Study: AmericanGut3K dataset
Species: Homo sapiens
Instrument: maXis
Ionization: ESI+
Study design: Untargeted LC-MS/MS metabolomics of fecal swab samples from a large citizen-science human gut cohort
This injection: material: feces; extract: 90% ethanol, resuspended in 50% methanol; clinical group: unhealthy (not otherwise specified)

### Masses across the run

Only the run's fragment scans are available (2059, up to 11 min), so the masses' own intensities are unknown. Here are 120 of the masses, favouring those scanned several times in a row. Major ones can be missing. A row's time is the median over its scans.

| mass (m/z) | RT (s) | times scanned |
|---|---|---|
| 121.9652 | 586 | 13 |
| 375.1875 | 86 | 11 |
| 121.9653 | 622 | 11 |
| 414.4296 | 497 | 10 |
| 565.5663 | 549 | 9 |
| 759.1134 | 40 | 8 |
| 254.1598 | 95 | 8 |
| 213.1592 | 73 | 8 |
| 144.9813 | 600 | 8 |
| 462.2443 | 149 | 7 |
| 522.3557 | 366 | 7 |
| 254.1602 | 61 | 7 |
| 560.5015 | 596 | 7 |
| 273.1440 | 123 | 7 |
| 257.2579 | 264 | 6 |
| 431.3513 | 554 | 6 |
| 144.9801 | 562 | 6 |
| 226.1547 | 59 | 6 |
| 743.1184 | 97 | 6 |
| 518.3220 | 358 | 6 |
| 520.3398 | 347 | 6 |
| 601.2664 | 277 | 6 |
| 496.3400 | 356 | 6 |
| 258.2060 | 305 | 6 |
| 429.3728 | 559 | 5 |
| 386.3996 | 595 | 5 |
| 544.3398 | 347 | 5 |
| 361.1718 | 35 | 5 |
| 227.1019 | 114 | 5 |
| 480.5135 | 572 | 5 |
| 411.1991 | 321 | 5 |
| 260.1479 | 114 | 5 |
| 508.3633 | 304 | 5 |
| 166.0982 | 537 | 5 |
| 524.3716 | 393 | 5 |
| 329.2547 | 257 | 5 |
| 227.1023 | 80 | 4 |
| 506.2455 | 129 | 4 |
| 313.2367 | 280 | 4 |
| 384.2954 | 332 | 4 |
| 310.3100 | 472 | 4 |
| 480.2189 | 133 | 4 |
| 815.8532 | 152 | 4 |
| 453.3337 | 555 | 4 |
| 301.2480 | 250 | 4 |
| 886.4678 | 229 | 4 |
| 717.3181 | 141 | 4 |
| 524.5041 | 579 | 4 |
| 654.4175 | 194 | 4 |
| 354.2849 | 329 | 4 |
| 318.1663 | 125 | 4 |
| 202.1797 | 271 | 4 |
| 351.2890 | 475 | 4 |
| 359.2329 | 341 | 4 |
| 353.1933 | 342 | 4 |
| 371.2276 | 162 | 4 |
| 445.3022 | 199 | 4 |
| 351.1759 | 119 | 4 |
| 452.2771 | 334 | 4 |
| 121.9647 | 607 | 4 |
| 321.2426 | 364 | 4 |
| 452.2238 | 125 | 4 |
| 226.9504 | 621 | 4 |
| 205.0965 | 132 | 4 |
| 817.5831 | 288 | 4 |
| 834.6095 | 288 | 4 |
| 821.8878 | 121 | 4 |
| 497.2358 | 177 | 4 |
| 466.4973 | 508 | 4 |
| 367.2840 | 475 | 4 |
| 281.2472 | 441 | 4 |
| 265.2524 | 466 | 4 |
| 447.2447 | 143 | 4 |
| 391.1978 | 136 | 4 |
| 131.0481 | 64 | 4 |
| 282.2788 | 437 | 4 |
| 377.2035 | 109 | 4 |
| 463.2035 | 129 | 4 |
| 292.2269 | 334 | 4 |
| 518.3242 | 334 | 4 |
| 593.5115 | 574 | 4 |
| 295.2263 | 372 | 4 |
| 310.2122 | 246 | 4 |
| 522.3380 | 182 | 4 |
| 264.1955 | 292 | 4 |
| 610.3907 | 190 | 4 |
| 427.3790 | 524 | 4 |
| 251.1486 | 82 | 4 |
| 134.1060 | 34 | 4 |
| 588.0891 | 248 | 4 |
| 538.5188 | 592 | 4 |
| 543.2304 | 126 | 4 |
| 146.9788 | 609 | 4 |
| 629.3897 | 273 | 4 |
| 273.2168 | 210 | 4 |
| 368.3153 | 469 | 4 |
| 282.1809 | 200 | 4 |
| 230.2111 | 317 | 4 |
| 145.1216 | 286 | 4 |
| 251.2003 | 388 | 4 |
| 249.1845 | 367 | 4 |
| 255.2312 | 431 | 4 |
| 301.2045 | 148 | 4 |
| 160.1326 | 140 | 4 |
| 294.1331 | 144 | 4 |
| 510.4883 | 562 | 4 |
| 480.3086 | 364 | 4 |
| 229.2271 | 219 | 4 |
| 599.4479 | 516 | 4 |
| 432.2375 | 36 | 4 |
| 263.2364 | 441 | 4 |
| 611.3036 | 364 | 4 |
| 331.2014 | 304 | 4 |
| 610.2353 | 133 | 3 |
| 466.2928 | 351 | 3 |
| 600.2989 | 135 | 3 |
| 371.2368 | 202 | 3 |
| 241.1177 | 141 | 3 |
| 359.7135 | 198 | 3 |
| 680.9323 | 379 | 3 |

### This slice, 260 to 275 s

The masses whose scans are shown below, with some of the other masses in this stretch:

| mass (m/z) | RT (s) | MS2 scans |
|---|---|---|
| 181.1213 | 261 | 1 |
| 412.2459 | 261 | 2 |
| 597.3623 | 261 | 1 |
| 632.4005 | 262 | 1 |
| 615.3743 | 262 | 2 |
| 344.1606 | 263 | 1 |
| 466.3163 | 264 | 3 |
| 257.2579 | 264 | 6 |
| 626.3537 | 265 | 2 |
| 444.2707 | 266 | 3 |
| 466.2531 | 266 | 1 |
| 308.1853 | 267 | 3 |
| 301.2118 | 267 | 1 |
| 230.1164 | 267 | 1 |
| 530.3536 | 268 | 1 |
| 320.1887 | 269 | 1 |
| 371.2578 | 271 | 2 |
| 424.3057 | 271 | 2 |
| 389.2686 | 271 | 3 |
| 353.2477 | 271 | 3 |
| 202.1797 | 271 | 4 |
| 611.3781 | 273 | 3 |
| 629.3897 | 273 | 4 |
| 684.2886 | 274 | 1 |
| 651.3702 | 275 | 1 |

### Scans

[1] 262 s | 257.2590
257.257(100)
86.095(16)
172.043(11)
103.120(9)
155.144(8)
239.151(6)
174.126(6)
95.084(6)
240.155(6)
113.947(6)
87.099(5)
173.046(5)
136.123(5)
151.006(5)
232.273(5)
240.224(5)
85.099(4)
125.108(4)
Composition C15H33N2O+; not identified further. A better scan would help confirm this.

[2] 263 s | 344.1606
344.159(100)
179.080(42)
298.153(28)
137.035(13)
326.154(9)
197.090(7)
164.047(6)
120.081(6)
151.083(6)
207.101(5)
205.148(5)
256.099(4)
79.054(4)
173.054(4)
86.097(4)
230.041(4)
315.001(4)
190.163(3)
Likely formula C18H21N3O4 ([M+H]+, ion C18H22N3O4+). Estimated probability 0.80.
Peak assignments: 79.054 C6H7+; 164.047 C9H8O3+•; 173.054 C6H9N2O4+; 179.080 C9H11N2O2+; 207.101 C12H15O3+; 256.099 C18H12N2+•; 298.153 C17H20N3O2+ loss of CH2O2; 344.159 C18H22N3O4+ (precursor)

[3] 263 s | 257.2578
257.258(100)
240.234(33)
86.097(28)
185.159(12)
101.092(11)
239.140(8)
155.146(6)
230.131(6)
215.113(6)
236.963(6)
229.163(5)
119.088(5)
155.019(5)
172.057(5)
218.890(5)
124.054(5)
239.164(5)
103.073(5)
Tentative composition C15H33N2O+.

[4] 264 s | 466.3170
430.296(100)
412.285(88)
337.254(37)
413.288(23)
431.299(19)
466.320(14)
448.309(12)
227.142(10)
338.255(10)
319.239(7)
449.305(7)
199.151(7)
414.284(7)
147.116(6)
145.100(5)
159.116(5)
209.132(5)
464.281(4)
Composition C26H44NO6+; not identified further. A better scan would help confirm this.

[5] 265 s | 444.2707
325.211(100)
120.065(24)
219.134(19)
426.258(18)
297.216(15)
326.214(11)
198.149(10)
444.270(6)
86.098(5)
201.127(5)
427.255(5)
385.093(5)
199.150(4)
Tentative composition C21H38N3O7+. Estimated probability 0.58.
Peak assignments: 120.065 C4H10NO3+; 201.127 C14H17O+; 297.216 C16H29N2O3+; 325.211 C17H29N2O4+; 426.258 C21H36N3O6+ loss of H2O; 444.270 C21H38N3O7+ (precursor)

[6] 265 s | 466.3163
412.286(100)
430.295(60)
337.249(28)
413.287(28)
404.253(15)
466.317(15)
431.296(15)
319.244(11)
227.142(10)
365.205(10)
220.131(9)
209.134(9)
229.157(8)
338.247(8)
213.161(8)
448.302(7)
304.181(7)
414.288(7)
Composition C26H44NO6+; not identified further. A better scan would help confirm this.

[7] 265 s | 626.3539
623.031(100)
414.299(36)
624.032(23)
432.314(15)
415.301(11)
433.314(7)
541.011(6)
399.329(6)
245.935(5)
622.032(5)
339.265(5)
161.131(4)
Likely formula C32H51NO11 ([M+H]+, ion C32H52NO11+). Some main peaks are unassigned, so the spectrum may be mixed.

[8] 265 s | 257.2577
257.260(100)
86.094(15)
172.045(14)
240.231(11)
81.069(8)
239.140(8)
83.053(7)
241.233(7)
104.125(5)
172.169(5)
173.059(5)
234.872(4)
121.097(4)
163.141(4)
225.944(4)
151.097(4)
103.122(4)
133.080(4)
Losses from the precursor: NH3 to 240.231. Small ions: 172.169 C10H22NO+, 103.122 C5H15N2+.

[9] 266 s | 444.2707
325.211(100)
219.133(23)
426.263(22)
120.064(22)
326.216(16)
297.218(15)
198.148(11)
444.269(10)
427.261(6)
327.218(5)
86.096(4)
Tentative composition C21H38N3O7+. Estimated probability 0.58.
Peak assignments: 86.096 C5H12N+; 120.064 C4H10NO3+; 198.148 C11H20NO2+; 219.133 C9H19N2O4+; 297.218 C19H27N3+•; 325.211 C17H29N2O4+

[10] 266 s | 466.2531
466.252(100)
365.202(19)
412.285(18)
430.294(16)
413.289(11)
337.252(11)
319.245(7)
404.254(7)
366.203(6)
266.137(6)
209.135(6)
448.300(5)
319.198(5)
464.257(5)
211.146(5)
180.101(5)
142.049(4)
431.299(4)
Small ions: 142.049 C6H8NO3+.

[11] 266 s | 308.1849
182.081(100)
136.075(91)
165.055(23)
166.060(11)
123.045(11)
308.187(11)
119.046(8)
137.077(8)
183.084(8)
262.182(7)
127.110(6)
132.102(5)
Tentative composition C17H26NO4+. Another ion of the same compound would help confirm this.

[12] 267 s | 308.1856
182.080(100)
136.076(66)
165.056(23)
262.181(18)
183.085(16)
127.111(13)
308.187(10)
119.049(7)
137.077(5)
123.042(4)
Tentative composition C17H26NO4+. Another ion of the same compound would help confirm this. Estimated probability 0.80.
Peak assignments: 119.049 C8H7O+; 127.111 C8H15O+; 165.056 C12H7N+•; 182.080 C9H12NO3+; 308.187 C17H26NO4+ (precursor)

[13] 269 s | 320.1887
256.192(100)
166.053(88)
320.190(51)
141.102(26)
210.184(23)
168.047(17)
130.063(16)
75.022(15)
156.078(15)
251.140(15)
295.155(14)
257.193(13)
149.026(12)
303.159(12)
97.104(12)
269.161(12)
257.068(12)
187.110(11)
Unassigned.

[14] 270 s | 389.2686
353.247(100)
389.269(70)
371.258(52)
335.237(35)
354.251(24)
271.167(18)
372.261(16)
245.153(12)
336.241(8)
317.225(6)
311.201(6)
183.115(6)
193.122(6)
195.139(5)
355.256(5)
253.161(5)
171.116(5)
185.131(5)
Composition C24H37O4+; not identified further. A better scan would help confirm this.

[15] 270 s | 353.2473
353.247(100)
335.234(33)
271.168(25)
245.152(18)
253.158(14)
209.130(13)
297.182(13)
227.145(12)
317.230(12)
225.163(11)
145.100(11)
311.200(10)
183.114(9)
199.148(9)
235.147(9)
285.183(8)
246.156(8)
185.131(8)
Composition C24H33O2+; not identified further. Estimated probability 1.00. Class: Steroids and steroid derivatives. Possibly formed in the source.
Peak assignments: 145.100 C11H13+; 185.131 C14H17+; 225.163 C17H21+; 235.147 C18H19+; 245.152 C16H21O2+; 253.158 C18H21O+; 271.168 C18H23O2+ loss of C6H10; 285.183 C19H25O2+ loss of C5H8; 297.182 C20H25O2+ loss of C4H8; 311.200 C21H27O2+ loss of C3H6; 335.234 C24H31O+ loss of H2O; 353.247 C24H33O2+ (precursor)

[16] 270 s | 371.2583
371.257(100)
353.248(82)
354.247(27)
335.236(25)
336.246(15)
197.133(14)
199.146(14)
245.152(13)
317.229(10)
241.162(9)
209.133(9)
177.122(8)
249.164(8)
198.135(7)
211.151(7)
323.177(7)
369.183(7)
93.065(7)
Composition C24H35O3+; not identified further.

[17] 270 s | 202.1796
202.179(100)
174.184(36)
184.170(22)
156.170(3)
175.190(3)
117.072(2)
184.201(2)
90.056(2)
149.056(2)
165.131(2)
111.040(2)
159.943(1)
Likely formula C11H23NO2 ([M+H]+, ion C11H24NO2+). A better scan would help confirm this. Estimated probability 0.79.
Peak assignments: 174.184 C10H24NO+ loss of CO; 202.179 C11H24NO2+ (precursor)

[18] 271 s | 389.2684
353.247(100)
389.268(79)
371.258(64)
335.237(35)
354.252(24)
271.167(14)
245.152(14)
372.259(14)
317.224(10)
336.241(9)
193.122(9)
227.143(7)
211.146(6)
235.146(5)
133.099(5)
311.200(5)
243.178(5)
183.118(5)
Composition C24H37O4+; not identified further. Estimated probability 1.00. Class: Steroids and steroid derivatives.
Peak assignments: 133.099 C10H13+; 193.122 C12H17O2+; 245.152 C16H21O2+; 271.167 C18H23O2+; 317.224 C24H29+; 353.247 C24H33O2+ loss of 2 H2O; 371.258 C24H35O3+ loss of H2O; 389.268 C24H37O4+ (precursor)

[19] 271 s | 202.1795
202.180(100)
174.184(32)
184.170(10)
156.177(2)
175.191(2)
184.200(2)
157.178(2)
Likely formula C11H23NO2 ([M+H]+, ion C11H24NO2+). A better scan would help confirm this. Estimated probability 0.82.
Peak assignments: 174.184 C10H24NO+ loss of CO; 202.180 C11H24NO2+ (precursor)

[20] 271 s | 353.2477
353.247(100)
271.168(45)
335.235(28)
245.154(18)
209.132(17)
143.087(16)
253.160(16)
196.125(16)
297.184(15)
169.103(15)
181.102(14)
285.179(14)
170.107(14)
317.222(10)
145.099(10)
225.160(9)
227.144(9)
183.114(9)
Tentative composition C24H33O2+. A better scan would help confirm this.

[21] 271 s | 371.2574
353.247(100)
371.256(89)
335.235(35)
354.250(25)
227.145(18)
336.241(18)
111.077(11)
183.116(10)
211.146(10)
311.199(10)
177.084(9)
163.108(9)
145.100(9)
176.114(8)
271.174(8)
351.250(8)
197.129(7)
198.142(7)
Composition C24H35O3+; not identified further. Estimated probability 0.99.
Peak assignments: 145.100 C11H13+; 183.116 C14H15+; 211.146 C16H19+; 311.199 C21H27O2+ loss of C3H8O; 335.235 C24H31O+ loss of 2 H2O; 353.247 C24H33O2+ loss of H2O; 371.256 C24H35O3+ (precursor)

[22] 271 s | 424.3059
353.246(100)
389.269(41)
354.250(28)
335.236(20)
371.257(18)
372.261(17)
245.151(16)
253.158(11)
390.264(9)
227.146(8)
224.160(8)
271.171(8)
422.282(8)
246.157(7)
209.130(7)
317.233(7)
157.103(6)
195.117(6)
Tentatively 7-Ketodeoxycholic acid, CC(CCC(=O)O)C1CCC2C3C(=O)CC4CC(O)CCC4(C)C3CC(O)C12C or a related isomer (C24H38O5, [M+NH4]+). Estimated probability 0.58. Class: Steroids and steroid derivatives.
Peak assignments: 209.130 C16H17+; 335.236 C24H31O+; 353.246 C24H33O2+; 371.257 C24H35O3+ loss of 2 H2O + NH3
Chance of each structure for C24H38O5 [M+NH4]+: 7-Ketodeoxycholic acid, CC(CCC(=O)O)C1CCC2C3C(=O)CC4CC(O)CCC4(C)C3CC(O)C12C, p=38%; 3-alpha-7-beta-12-keto, CC(CCC(=O)O)C1CCC2C3C(O)CC4CC(O)CCC4(C)C3CC(=O)C12C, p=16%; 3beta,7alpha,12alpha-Trihydroxychol-5-en-24-oic Acid, CC(CCC(=O)O)C1CCC2C3C(O)C=C4CC(O)CCC4(C)C3CC(O)C12C, p=10%; 3-Dehydrocholic acid, CC(CCC(=O)O)C1CCC2C3C(O)CC4CC(=O)CCC4(C)C3CC(O)C12C, p=3%; something else, p=33%

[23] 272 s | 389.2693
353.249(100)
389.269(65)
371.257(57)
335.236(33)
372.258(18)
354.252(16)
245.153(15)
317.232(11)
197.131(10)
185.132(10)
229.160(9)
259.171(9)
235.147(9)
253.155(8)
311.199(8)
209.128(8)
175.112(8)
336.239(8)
Appears at about the same time as scan 22, and together they fit one molecule, C24H38O5, as [M+NH4]+ there and [M+H-H2O]+ here. Without that clue: Losses from the precursor: H2O to 371.257, 3 H2O to 335.236.

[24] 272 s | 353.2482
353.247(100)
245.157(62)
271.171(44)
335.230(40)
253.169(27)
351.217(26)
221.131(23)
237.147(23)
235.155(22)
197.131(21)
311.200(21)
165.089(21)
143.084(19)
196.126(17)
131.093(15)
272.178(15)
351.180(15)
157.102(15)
Losses from the precursor: C3H6 to 311.200. Small ions: 143.084 C11H11+.

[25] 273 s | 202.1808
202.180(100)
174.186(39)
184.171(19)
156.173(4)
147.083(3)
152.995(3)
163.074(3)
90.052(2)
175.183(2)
Composition C11H24NO2+; not identified further. A better scan would help confirm this.

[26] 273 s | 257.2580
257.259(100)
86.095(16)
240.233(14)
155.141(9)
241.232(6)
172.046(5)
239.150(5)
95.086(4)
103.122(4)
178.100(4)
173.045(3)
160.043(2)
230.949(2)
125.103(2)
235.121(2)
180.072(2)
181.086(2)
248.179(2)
Small ions: 103.122 C5H15N2+.

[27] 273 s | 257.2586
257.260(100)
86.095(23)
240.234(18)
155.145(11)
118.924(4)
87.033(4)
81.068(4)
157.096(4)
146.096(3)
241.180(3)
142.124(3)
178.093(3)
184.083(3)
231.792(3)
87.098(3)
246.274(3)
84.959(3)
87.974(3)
Small ions: 86.095 C5H12N+.

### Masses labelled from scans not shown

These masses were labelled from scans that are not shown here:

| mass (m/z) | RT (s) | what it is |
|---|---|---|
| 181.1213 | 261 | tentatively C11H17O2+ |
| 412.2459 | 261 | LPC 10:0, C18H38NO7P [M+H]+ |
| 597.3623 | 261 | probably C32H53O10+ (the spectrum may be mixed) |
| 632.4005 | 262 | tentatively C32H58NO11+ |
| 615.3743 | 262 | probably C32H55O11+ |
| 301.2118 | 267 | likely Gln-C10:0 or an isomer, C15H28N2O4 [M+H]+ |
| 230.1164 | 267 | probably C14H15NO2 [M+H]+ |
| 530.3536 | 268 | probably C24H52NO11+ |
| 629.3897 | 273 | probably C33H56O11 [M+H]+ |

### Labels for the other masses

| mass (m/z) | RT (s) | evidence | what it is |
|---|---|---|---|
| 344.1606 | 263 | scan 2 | probably C18H21N3O4 [M+H]+ |
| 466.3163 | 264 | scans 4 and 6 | probably C26H44NO6+ |
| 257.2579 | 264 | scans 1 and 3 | probably C15H33N2O+ |
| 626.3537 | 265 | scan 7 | probably C32H51NO11 [M+H]+ (the spectrum may be mixed) |
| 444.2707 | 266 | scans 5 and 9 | tentatively C21H38N3O7+ |
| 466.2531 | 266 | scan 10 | unknown |
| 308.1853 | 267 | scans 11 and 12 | tentatively C17H26NO4+ |
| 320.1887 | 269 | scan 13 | unknown |
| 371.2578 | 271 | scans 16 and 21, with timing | probably [M+H-2H2O]+ of the molecule that gives 424.3057 (tentatively 7-Ketodeoxycholic acid or an isomer) |
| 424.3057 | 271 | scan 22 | tentatively 7-Ketodeoxycholic acid or an isomer, C24H38O5 [M+NH4]+ |
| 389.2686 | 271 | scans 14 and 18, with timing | probably [M+H-H2O]+ of the molecule that gives 424.3057 (tentatively 7-Ketodeoxycholic acid or an isomer) |
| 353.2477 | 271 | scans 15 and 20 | C24H33O2+ |
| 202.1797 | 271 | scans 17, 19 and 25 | probably C11H23NO2 [M+H]+ |
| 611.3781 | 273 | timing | probably [M+H-H2O]+ of the molecule that gives 629.3897 (C33H56O11) |
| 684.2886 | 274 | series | likely an ethoxylated polymer, in a series 44.026 Da apart in neutral mass |
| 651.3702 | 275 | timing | probably [M+Na]+ of the molecule that gives 629.3897 (C33H56O11) |

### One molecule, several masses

- At 271 s, 3 masses probably come from one molecule, tentatively 7-Ketodeoxycholic acid or an isomer (C24H38O5): 424.3057 [M+NH4]+, 389.2686 [M+H-H2O]+ and 371.2578 [M+H-2H2O]+.
- At 273 s, 3 masses probably come from one molecule, C33H56O11: 629.3897 [M+H]+, 651.3702 [M+Na]+ and 611.3781 [M+H-H2O]+.